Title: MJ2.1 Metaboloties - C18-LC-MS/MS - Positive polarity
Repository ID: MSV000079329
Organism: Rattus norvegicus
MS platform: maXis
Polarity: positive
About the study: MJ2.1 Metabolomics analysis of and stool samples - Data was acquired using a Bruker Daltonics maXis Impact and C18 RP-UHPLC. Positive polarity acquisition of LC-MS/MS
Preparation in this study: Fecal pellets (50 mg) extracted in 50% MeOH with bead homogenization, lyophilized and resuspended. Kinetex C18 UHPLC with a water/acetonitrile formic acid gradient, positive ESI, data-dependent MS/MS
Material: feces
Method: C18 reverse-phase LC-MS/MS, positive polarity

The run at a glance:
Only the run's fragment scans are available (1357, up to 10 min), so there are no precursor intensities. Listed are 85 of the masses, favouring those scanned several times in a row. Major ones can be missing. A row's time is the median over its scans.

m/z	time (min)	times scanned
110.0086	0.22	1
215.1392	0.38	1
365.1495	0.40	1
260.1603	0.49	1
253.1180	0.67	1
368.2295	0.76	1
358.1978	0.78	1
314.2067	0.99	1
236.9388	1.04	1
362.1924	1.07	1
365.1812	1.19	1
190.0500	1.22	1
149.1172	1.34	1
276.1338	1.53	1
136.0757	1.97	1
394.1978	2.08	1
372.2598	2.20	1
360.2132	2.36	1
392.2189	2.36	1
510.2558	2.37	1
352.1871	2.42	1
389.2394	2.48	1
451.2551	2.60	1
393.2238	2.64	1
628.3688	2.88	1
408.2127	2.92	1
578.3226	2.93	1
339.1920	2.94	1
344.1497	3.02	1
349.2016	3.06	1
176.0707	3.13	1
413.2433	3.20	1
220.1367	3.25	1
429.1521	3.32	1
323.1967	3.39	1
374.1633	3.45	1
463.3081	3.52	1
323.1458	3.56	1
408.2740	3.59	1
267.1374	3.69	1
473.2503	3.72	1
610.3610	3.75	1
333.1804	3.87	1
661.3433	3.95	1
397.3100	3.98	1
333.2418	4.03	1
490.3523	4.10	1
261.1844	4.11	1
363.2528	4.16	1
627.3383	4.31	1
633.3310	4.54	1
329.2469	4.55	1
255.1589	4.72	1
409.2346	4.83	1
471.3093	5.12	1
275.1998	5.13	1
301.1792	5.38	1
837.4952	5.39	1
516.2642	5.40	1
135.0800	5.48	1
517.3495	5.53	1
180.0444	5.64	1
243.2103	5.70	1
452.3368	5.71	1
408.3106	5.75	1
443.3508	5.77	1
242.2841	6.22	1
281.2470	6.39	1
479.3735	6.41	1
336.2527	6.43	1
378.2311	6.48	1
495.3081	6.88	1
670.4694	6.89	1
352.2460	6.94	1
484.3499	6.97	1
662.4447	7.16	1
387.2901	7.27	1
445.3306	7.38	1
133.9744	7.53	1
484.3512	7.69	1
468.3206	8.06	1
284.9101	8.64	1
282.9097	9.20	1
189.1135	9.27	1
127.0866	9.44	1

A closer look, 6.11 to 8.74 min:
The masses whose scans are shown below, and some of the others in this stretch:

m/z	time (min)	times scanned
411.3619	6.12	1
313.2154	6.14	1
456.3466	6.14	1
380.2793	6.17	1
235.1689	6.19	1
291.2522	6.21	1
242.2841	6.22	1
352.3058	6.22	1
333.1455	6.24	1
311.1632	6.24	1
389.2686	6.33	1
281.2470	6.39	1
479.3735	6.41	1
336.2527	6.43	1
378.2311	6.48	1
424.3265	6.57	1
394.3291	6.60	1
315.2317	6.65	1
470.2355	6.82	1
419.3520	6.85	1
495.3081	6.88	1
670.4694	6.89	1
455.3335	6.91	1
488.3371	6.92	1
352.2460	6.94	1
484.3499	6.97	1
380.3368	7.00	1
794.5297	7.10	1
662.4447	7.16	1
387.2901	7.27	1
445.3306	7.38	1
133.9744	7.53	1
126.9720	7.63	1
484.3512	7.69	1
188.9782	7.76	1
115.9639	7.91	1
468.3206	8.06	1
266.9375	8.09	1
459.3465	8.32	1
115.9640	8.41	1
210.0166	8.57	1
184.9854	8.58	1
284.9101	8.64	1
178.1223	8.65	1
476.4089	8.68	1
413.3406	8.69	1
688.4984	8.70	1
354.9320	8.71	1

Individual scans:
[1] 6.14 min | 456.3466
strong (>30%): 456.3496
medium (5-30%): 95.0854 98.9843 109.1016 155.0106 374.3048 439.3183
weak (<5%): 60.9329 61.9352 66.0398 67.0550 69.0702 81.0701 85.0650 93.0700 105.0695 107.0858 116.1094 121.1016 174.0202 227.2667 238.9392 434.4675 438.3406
Best ion formula, uncertain: C29H46NO3+. This scan alone may not settle the call. Estimated probability 0.89.
Peak formulas, by exact mass:
  456.3496 = C29H46NO3+ precursor
  374.3048 = C24H40NO2+ (loss of C5H6O)
  121.1016 = C9H13+
  109.1016 = C8H13+
  107.0858 = C8H11+
  105.0695 = C8H9+
  95.0854 = C7H11+
  93.0700 = C7H9+
  85.0650 = C5H9O+
  81.0701 = C6H9+
  69.0702 = C5H9+
  67.0550 = C5H7+

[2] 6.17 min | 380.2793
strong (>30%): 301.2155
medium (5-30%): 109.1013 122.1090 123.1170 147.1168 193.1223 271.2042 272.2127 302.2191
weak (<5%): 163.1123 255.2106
Composition C22H38NO4+; not identified further. Estimated probability 0.98.
Peak formulas, by exact mass:
  301.2155 = C20H29O2+
  272.2127 = C19H28O+•
  255.2106 = C19H27+
  193.1223 = C12H17O2+
  163.1123 = C11H15O+
  147.1168 = C11H15+
  123.1170 = C9H15+
  109.1013 = C8H13+

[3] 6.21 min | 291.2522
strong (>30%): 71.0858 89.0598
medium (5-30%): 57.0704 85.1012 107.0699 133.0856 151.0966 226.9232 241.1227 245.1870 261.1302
Tentatively 2-[2-(2-decoxyethoxy)ethoxy]ethanol, CCCCCCCCCCOCCOCCOCCO or a related isomer (C16H34O4, [M+H]+). Estimated probability 0.53.
Peak formulas, by exact mass:
  151.0966 = C6H15O4+
  107.0699 = C4H11O3+
  85.1012 = C6H13+
  71.0858 = C5H11+
  57.0704 = C4H9+

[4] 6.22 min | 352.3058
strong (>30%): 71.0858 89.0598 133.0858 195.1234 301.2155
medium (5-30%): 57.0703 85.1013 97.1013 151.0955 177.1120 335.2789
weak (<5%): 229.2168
Likely formula C18H38O5 ([M+NH4]+, ion C18H42NO5+). Estimated probability 0.95.
Structure candidates for C18H38O5 [M+NH4]+, most likely first:
  0.37 2-[2-[2-(2-decoxyethoxy)ethoxy]ethoxy]ethanol, CCCCCCCCCCOCCOCCOCCOCCO
  0.05 2-[2-[2-[2-(8-methylnonoxy)ethoxy]ethoxy]ethoxy]ethanol, CC(C)CCCCCCCOCCOCCOCCOCCO
  0.58 not listed
Peak formulas, by exact mass:
  335.2789 = C18H39O5+ (loss of NH3)
  195.1234 = C8H19O5+
  97.1013 = C7H13+
  85.1013 = C6H13+
  71.0858 = C5H11+
  57.0703 = C4H9+

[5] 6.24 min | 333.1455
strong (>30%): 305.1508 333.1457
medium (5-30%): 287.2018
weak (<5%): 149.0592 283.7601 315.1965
Composition C20H22NaO3+; not identified further. Another ion of the same compound would help confirm this. Estimated probability 0.95.
Peak formulas, by exact mass:
  333.1457 = C20H22NaO3+ precursor
  305.1508 = C19H22NaO2+ (loss of CO)
  149.0592 = C9H9O2+

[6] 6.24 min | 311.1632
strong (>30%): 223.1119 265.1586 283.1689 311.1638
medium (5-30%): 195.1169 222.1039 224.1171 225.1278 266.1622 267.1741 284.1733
Composition C20H23O3+; not identified further. Estimated probability 0.97.
Peak formulas, by exact mass:
  311.1638 = C20H23O3+ precursor
  283.1689 = C19H23O2+ (loss of CO)
  267.1741 = C19H23O+ (loss of CO2)
  265.1586 = C19H21O+ (loss of CH2O2)
  225.1278 = C16H17O+ (loss of C4H6O2)
  223.1119 = C16H15O+ (loss of C4H8O2)
  222.1039 = C16H14O+•
  195.1169 = C15H15+

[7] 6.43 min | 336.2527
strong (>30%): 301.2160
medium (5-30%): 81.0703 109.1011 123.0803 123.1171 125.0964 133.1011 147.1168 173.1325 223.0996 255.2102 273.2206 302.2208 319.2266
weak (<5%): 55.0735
Composition C20H34NO3+; not identified further. Estimated probability 1.00.
Peak formulas, by exact mass:
  319.2266 = C20H31O3+ (loss of NH3)
  301.2160 = C20H29O2+ (loss of H2O + NH3)
  273.2206 = C19H29O+ (loss of CH5NO2)
  255.2102 = C19H27+
  173.1325 = C13H17+
  147.1168 = C11H15+
  133.1011 = C10H13+
  125.0964 = C8H13O+
  123.1171 = C9H15+
  123.0803 = C8H11O+
  109.1011 = C8H13+
  81.0703 = C6H9+

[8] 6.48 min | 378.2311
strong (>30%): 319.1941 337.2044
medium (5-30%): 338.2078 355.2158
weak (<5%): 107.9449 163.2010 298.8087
Ranked ion formulas (unconfirmed): C21H33ClN3O+, score 0.25.

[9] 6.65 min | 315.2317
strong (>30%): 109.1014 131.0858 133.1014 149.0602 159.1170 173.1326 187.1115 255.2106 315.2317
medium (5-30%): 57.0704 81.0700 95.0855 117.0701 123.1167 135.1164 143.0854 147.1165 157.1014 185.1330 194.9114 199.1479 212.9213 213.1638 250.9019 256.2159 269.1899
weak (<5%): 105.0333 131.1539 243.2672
Likely formula C21H30O2 ([M+H]+, ion C21H31O2+). Estimated probability 0.76.
Structure candidates for C21H30O2 [M+H]+, most likely first:
  0.41 Methyl dehydroabietate, COC(=O)C1(C)CCCC2(C)c3ccc(C(C)C)cc3CCC12
  0.03 Cc1cc2c(cc1C(C)C)CCC1C(C)(C(=O)O)CCCC21C
  0.56 not listed
Peak formulas, by exact mass:
  315.2317 = C21H31O2+ precursor
  269.1899 = C19H25O+ (loss of C2H6O)
  255.2106 = C19H27+ (loss of C2H4O2)
  213.1638 = C16H21+
  199.1479 = C15H19+
  187.1115 = C13H15O+
  185.1330 = C14H17+
  173.1326 = C13H17+
  159.1170 = C12H15+
  157.1014 = C12H13+
  149.0602 = C9H9O2+
  147.1165 = C11H15+
  143.0854 = C11H11+
  135.1164 = C10H15+
  133.1014 = C10H13+
  131.0858 = C10H11+
  123.1167 = C9H15+
  117.0701 = C9H9+
  109.1014 = C8H13+
  105.0333 = C7H5O+
  95.0855 = C7H11+
  81.0700 = C6H9+
  57.0704 = C4H9+

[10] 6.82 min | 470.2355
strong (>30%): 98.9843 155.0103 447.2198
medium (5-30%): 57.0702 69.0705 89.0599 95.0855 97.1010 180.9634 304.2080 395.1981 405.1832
Low-mass fragments fit 97.1010 C7H13+, 95.0855 C7H11+, 89.0599 C4H9O2+, 69.0705 C5H9+, 57.0702 C4H9+.

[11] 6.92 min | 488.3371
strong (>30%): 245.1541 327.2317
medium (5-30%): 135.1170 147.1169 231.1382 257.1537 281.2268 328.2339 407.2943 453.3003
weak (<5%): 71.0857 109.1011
Neutral losses: H2O + NH3 to 453.3003. Ranked ion formulas (unconfirmed): C29H46NO5+, score 0.84. Assuming C29H46NO5+: fragments: 453.3003 C29H41O4+, 407.2943 C28H39O2+, 327.2317 C22H31O2+, 281.2268 C21H29+, 257.1537 C17H21O2+, 245.1541 C16H21O2+, 231.1382 C15H19O2+, 147.1169 C11H15+, 135.1170 C10H15+, 109.1011 C8H13+, 71.0857 C5H11+.

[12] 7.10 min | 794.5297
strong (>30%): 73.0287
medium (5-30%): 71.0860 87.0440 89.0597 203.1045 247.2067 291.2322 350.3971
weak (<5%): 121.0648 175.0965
Likely formula C40H72O14 ([M+NH4]+, ion C40H76NO14+). Estimated probability 0.80.
Structure candidates for C40H72O14 [M+NH4]+, most likely first:
  0.12 CCCCCCCCCc1ccc(OCCOCCOCCOCCOCCOCCOCCOCCOCCOCCOCCOCC(=O)OC)cc1
  0.10 CCCCCCCCCc1ccc(OCCOCCOCCOCCOCCOCCOCCOCCOCCOCCOCCOCCC(=O)O)cc1
  0.06 CCCCCCCCCc1ccc(OCCOCCOCCOCCOCCOCCOCCOCCOCCOCCOCCOCCOC=O)cc1 (in silico)
  0.72 not listed
Peak formulas, by exact mass:
  291.2322 = C19H31O2+
  247.2067 = C17H27O+
  175.0965 = C8H15O4+
  121.0648 = C8H9O+
  89.0597 = C4H9O2+
  87.0440 = C4H7O2+
  73.0287 = C3H5O2+
  71.0860 = C5H11+

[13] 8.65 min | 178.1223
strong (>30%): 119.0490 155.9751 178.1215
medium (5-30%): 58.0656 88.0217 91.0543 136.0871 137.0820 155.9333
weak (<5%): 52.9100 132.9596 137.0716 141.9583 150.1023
Composition C11H16NO+; not identified further.

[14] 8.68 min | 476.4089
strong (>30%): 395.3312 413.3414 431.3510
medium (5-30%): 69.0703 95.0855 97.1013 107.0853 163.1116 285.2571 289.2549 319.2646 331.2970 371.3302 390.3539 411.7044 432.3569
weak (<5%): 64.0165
Best ion formula, uncertain: C30H54NO3+. Estimated probability 0.88.
Peak formulas, by exact mass:
  431.3510 = C28H47O3+ (loss of C2H7N)
  413.3414 = C28H45O2+
  395.3312 = C28H43O+
  371.3302 = C26H43O+
  319.2646 = C21H35O2+
  285.2571 = C21H33+
  163.1116 = C11H15O+
  107.0853 = C8H11+
  97.1013 = C7H13+
  95.0855 = C7H11+
  69.0703 = C5H9+

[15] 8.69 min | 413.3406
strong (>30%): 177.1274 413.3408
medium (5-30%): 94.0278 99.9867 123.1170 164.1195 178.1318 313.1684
Best ion formula, uncertain: C28H45O2+. This scan alone may not settle the call. Estimated probability 0.69.
Structure candidates for C28H44O2 [M+H]+, most likely first:
  0.11 Camphoratin I, CC(C=CC(C)C1CCC2C3=CCC4CC(=O)CCC4(C)C3CCC21C)C(C)CO
  0.04 CC(C)C(C)C=CC(C)C1CCC2(C)C(=CC=C3CC(O)CCC3=O)CCCC12C
  0.04 CC(C)C(C)C=CC(C)C1CC(=O)C2=C3CCC4CC(O)CCC4(C)C3CCC21C
  0.81 not listed
Peak formulas, by exact mass:
  413.3408 = C28H45O2+ precursor
  177.1274 = C12H17O+
  123.1170 = C9H15+

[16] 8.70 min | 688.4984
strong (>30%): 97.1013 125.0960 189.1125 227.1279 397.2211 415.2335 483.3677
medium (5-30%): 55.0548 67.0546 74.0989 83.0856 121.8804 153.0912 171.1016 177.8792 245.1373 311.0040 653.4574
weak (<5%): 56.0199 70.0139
Best ion formula, uncertain: C37H70NO10+.
Peak formulas, by exact mass:
  483.3677 = C28H51O6+
  415.2335 = C21H35O8+
  245.1373 = C12H21O5+
  227.1279 = C12H19O4+
  189.1125 = C9H17O4+
  171.1016 = C9H15O3+
  153.0912 = C9H13O2+
  125.0960 = C8H13O+
  97.1013 = C7H13+
  83.0856 = C6H11+
  67.0546 = C5H7+
  55.0548 = C4H7+

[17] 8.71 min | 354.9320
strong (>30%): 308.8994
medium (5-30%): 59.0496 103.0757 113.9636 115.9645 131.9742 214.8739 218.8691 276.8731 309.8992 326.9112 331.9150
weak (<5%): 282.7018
Likely inorganic or metal-containing ion. Estimated probability 0.80.

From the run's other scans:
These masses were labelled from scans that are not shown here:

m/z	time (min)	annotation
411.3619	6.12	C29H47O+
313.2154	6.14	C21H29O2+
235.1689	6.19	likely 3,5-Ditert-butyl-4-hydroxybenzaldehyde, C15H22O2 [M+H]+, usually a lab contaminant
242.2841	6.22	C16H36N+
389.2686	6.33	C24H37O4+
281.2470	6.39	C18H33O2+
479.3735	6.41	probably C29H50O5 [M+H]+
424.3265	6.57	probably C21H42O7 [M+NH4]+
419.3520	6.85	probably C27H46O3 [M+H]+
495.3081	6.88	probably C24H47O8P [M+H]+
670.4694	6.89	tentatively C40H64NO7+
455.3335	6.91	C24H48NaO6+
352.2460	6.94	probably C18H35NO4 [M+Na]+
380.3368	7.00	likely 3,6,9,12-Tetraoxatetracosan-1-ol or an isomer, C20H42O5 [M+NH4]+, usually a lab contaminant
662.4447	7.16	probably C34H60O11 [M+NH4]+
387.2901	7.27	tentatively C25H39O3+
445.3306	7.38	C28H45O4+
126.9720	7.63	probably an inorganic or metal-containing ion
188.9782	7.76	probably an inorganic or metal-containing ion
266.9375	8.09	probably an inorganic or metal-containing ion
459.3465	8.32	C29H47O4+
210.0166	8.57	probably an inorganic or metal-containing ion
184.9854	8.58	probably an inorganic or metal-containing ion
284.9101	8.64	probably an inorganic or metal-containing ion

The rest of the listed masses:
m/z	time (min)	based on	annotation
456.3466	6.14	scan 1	tentatively C29H46NO3+
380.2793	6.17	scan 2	C22H38NO4+
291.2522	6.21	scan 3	tentatively 2-[2-(2-decoxyethoxy)ethoxy]ethanol or an isomer, C16H34O4 [M+H]+, usually a lab contaminant
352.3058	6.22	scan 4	probably C18H38O5 [M+NH4]+
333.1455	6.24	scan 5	probably C20H22NaO3+
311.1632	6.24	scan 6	C20H23O3+
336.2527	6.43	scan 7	C20H34NO3+
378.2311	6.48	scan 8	no label
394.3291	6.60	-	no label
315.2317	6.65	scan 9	probably C21H30O2 [M+H]+
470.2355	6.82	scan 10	no label
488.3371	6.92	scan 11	no label
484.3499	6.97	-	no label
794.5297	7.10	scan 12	probably C40H72O14 [M+NH4]+
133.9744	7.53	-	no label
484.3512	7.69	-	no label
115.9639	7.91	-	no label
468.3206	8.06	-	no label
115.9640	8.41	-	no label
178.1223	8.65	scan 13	probably C11H16NO+
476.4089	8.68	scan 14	tentatively C30H54NO3+
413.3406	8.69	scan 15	tentatively C28H45O2+
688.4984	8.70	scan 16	tentatively C37H70NO10+
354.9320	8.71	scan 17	probably an inorganic or metal-containing ion